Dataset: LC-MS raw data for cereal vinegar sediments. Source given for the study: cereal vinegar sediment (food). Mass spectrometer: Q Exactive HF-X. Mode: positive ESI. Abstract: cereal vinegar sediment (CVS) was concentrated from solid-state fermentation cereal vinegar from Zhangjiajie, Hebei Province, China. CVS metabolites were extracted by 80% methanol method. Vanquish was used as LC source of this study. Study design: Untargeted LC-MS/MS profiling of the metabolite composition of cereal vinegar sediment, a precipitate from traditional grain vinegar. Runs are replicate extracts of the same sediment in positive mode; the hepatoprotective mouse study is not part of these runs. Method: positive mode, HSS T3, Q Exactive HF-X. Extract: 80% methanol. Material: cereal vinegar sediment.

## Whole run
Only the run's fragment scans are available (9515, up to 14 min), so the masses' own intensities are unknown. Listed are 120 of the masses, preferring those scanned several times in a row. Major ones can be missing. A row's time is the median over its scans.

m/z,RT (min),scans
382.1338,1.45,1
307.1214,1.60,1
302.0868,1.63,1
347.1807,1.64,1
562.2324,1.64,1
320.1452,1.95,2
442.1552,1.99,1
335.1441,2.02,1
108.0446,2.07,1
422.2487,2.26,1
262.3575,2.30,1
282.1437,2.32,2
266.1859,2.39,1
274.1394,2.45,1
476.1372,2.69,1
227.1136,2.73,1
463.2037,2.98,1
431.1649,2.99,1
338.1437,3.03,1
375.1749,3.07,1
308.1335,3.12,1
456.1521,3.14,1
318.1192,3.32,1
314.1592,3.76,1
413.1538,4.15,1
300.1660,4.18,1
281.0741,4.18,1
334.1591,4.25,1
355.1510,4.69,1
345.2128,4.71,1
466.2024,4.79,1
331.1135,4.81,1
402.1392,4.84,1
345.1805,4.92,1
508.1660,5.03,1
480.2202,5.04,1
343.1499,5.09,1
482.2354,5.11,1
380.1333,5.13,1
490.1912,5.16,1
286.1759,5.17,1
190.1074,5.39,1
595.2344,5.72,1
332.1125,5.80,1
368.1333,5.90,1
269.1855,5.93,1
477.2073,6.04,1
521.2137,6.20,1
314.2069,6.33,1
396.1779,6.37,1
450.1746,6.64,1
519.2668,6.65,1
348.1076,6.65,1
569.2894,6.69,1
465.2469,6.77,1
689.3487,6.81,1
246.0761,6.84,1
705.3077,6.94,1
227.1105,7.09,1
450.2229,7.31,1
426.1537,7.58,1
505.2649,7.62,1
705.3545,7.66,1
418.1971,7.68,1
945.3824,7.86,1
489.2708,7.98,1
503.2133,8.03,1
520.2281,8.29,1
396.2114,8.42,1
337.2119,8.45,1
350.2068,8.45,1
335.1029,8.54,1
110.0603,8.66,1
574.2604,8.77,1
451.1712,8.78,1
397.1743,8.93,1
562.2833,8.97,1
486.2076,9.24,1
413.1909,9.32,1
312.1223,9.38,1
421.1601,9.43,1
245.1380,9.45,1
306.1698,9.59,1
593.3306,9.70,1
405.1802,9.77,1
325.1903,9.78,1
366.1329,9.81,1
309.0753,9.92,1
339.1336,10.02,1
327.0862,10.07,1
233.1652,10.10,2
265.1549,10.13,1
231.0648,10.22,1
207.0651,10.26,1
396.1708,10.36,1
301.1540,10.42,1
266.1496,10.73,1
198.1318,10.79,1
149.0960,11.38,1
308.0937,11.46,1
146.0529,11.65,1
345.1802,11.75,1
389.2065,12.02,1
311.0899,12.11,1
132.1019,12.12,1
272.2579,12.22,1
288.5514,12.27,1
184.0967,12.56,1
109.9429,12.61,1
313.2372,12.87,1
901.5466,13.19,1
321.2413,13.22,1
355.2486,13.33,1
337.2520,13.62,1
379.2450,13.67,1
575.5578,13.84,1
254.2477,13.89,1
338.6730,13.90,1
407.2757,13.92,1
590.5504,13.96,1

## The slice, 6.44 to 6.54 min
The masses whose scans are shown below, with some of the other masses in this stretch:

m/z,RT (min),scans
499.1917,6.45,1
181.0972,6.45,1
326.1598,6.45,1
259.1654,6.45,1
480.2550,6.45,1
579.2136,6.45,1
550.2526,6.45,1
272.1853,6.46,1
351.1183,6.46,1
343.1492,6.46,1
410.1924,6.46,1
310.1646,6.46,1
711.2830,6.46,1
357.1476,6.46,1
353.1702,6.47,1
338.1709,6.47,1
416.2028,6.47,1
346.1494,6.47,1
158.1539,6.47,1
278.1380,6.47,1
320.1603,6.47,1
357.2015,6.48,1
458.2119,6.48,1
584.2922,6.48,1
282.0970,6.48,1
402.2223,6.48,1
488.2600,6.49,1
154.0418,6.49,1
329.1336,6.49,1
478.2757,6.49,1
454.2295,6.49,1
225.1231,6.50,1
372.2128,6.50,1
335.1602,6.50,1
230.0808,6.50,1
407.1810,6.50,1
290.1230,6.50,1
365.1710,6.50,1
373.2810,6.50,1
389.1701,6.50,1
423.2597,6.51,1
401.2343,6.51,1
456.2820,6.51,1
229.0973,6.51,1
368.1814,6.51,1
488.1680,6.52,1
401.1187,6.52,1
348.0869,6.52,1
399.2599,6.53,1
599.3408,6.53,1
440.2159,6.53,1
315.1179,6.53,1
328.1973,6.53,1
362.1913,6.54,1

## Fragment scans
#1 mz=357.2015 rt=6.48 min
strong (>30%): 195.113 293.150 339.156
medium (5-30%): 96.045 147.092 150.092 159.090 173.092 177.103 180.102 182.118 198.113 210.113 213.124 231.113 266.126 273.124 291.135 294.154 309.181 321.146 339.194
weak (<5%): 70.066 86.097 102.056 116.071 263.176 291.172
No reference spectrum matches. No formula scored well. Small ions: 173.092 C7H13N2O3+, 150.092 C9H12NO+, 147.092 C9H11N2+, 96.045 C5H6NO+.

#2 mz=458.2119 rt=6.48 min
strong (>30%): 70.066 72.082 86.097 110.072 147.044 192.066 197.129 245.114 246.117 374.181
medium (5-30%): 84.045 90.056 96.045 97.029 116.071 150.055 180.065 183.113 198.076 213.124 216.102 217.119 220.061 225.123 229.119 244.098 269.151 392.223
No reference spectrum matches. Tentative formulas, best first: C20H32N3O9+ 0.20. Small ions: 110.072 C5H8N3+, 90.056 C3H8NO2+, 86.097 C5H12N+, 72.082 C4H10N+, 70.066 C4H8N+.

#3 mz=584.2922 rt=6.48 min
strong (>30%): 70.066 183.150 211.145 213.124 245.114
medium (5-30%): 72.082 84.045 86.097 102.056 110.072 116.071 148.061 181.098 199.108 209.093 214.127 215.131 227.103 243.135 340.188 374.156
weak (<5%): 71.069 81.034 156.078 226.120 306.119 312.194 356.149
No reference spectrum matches. Tentative formulas, best first: C26H42N5O10+ 0.23. Small ions: 116.071 C5H10NO2+, 110.072 C5H8N3+, 102.056 C4H8NO2+, 86.097 C5H12N+, 70.066 C4H8N+.

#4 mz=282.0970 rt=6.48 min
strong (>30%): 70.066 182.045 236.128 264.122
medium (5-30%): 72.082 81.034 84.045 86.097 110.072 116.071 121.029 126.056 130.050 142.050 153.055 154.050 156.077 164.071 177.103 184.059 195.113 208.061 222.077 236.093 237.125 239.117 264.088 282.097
Peaks explained: 182.045 C8H8NO4+, 86.097 C5H12N+, 70.066 C4H8N+. Likely formula C13H15NO6 ([M+H]+, ion C13H16NO6+). Confidence 0.72.

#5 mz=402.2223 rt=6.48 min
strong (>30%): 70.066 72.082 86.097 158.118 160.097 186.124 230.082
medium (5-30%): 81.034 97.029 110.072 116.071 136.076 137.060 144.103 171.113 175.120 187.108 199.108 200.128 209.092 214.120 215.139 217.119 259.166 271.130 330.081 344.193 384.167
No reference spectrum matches. No formula scored well. Small ions: 160.097 C7H14NO3+, 158.118 C8H16NO2+, 86.097 C5H12N+, 72.082 C4H10N+, 70.066 C4H8N+.

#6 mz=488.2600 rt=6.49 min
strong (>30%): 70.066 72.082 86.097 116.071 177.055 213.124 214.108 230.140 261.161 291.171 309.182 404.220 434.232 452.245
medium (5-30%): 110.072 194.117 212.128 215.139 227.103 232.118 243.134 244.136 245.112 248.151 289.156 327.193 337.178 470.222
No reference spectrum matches. No formula scored well. Small ions: 116.071 C5H10NO2+, 110.072 C5H8N3+, 86.097 C5H12N+, 72.082 C4H10N+, 70.066 C4H8N+.

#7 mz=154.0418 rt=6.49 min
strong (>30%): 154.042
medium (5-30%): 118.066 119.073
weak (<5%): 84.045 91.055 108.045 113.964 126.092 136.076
The ion is C8H9ClN+. Confidence 0.99.
Candidates for C8H8ClN [M+H]+, with the chance of each:
5-chloro-2,3-dihydro-1H-indole, Clc1ccc2c(c1)CCN2, p=12%
4-chloro-2,3-dihydro-1H-indole, Clc1cccc2c1CCN2, p=8%
7-chloro-2,3-dihydro-1H-indole, Clc1cccc2c1NCC2, p=7%
6-chloro-2,3-dihydro-1H-indole, Clc1ccc2c(c1)NCC2, p=3%
other, p=70%

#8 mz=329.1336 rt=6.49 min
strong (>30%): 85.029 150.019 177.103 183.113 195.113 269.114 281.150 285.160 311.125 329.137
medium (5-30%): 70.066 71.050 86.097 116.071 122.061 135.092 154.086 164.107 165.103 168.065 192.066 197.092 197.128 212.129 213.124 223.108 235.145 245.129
Fragment formulas: 311.125 C14H19N2O6+, 183.113 C9H15N2O2+. Ion C14H21N2O7+; neutral C14H20N2O7, RDBE 6; structure open.

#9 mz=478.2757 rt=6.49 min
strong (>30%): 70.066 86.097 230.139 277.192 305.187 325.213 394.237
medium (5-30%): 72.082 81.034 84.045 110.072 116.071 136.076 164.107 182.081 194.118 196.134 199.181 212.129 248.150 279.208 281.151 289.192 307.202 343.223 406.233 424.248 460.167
Tentative composition C21H40N3O9+. The call may need more than this one scan. Confidence 0.57.

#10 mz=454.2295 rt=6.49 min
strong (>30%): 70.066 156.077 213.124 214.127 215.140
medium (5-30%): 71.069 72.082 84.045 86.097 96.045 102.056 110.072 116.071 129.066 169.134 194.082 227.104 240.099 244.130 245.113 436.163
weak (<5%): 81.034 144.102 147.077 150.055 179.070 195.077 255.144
Tentative composition C20H32N5O7+. Another ion of the same compound would help confirm this. Confidence 0.73.

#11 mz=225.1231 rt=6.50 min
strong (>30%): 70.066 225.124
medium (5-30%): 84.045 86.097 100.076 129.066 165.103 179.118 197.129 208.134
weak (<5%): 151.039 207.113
Assigned product ions: 197.129 C10H17N2O2+, 129.066 C5H9N2O2+, 100.076 C5H10NO+, 86.097 C5H12N+, 84.045 C4H6NO+, 70.066 C4H8N+. The ion is C11H17N2O3+. Confidence 0.98.

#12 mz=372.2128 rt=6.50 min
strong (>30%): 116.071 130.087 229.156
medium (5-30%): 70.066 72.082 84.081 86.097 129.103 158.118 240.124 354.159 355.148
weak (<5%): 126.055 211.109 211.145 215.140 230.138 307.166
Fragment formulas: 240.124 C12H18NO4+, 229.156 C11H21N2O3+, 130.087 C6H12NO2+, 116.071 C5H10NO2+, 86.097 C5H12N+, 70.066 C4H8N+. Likely formula C17H29N3O6 ([M+H]+, ion C17H30N3O6+). Confidence 0.96.

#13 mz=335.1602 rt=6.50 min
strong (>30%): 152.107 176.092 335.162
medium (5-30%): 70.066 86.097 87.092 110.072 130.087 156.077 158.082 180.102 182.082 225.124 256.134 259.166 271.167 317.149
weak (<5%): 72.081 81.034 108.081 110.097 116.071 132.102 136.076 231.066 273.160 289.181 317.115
Assigned product ions: 176.092 C7H14NO4+, 152.107 C9H14NO+, 130.087 C6H12NO2+. Best formula C17H22N2O5 as [M+H]+; not identified further.

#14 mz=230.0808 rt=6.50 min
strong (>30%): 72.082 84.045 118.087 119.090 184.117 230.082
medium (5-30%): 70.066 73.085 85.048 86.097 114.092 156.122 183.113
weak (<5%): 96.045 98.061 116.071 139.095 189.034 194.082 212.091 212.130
Tentative composition C13H12NO3+. Another ion of the same compound would help confirm this.

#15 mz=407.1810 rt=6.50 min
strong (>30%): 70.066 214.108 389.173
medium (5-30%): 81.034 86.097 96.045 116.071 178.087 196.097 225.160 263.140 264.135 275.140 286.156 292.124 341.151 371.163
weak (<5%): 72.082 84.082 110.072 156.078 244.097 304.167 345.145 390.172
Assigned product ions: 389.173 C20H25N2O6+, 263.140 C14H19N2O3+, 214.108 C10H16NO4+, 196.097 C10H14NO3+, 81.034 C5H5O+, 70.066 C4H8N+. C20H27N2O7+ fits the precursor's mass; [M+H]+ of C20H26N2O7. Structure not assigned.

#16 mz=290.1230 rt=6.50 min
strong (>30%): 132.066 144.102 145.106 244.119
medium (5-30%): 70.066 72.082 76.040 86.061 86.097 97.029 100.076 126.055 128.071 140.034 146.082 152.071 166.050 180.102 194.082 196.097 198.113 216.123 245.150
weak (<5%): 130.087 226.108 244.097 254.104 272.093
Fragments: 244.119 C11H18NO5+, 180.102 C10H14NO2+, 144.102 C7H14NO2+, 132.066 C5H10NO3+. Likely formula C12H19NO7 ([M+H]+, ion C12H20NO7+). Confidence 0.85.

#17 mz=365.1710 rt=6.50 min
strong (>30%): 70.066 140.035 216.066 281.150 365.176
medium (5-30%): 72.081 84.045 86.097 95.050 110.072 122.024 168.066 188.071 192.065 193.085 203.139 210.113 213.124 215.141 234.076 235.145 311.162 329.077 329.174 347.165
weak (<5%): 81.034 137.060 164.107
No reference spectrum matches. Tentative formulas, best first: C18H25N2O6+ 0.12. Small ions: 168.066 C8H10NO3+, 140.035 C6H6NO3+, 95.050 C6H7O+, 86.097 C5H12N+, 70.066 C4H8N+.

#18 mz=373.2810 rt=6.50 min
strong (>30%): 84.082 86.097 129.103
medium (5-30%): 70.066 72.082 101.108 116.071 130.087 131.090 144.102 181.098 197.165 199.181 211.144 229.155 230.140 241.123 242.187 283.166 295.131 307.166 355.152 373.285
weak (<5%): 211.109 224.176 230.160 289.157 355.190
Peaks explained: 129.103 C6H13N2O+, 84.082 C5H10N+. Tentatively Leu-Lys-Leu, CC(C)CC(N)C(=O)NC(CCCCN)C(=O)NC(CC(C)C)C(=O)O or a related isomer (C18H36N4O4, [M+H]+). Confidence 0.50.

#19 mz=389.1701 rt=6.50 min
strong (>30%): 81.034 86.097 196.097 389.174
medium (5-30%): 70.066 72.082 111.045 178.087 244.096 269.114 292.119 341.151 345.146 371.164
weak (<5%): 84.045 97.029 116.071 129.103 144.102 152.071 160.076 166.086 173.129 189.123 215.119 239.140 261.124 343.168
Assigned ions: 196.097 C10H14NO3+, 86.097 C5H12N+, 81.034 C5H5O+. Tentative composition C20H25N2O6+. Confidence 0.84.

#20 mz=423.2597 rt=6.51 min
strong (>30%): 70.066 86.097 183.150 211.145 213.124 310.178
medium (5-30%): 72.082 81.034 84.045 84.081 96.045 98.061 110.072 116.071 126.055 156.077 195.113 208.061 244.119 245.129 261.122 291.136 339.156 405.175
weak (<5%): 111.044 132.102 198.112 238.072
Assigned product ions: 310.178 C15H24N3O4+, 213.124 C10H17N2O3+, 211.145 C11H19N2O2+, 183.150 C10H19N2O+, 86.097 C5H12N+, 70.066 C4H8N+. Likely formula C21H34N4O5 ([M+H]+, ion C21H35N4O5+). Confidence 1.00. Class: Polypeptides.

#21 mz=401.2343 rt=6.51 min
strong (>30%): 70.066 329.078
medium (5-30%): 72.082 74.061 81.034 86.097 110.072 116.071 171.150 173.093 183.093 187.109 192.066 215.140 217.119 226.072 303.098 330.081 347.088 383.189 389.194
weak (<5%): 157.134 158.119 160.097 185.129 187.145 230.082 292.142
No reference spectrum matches. No formula scored well. Small ions: 173.093 C7H13N2O3+, 116.071 C5H10NO2+, 86.097 C5H12N+, 72.082 C4H10N+, 70.066 C4H8N+.

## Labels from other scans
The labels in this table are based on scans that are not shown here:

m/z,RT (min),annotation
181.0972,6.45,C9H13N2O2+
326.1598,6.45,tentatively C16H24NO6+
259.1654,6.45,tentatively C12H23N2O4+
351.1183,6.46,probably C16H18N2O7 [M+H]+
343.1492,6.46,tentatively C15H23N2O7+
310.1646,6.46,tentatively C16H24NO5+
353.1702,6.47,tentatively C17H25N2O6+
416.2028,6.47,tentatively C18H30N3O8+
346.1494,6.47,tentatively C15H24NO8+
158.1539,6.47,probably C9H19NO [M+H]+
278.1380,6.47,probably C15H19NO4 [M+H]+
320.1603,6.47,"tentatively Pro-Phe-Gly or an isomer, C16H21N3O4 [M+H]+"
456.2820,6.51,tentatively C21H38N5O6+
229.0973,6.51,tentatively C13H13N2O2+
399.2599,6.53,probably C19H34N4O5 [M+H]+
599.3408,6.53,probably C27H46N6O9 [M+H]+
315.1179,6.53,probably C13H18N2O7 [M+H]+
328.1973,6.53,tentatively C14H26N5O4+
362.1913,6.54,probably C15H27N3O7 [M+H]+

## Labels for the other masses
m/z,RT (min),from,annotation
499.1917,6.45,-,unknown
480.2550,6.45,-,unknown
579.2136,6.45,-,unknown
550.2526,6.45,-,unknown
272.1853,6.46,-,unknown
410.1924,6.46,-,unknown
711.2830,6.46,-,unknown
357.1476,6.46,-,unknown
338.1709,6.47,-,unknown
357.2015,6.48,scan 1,unknown
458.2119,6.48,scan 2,unknown
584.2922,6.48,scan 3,unknown
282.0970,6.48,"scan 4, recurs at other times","probably C13H15NO6 [M+H]+ (perhaps background, or a peak's tail)"
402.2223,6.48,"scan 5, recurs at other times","unknown (perhaps background, or a peak's tail)"
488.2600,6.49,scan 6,unknown
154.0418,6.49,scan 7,C8H9ClN+
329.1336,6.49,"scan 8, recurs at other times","C14H21N2O7+ (perhaps background, or a peak's tail)"
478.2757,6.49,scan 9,tentatively C21H40N3O9+
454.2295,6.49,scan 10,tentatively C20H32N5O7+
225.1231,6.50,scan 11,C11H17N2O3+
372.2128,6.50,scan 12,probably C17H29N3O6 [M+H]+
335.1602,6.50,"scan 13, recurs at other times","probably C17H22N2O5 [M+H]+ (perhaps background, or a peak's tail)"
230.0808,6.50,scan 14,tentatively C13H12NO3+
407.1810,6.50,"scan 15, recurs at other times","probably C20H26N2O7 [M+H]+ (perhaps background, or a peak's tail)"
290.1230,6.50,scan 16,probably C12H19NO7 [M+H]+
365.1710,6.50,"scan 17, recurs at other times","unknown (perhaps background, or a peak's tail)"
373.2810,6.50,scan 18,"tentatively Leu-Lys-Leu or an isomer, C18H36N4O4 [M+H]+"
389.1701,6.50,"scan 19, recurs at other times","tentatively C20H25N2O6+ (perhaps background, or a peak's tail)"
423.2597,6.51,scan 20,probably C21H34N4O5 [M+H]+
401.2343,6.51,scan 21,unknown
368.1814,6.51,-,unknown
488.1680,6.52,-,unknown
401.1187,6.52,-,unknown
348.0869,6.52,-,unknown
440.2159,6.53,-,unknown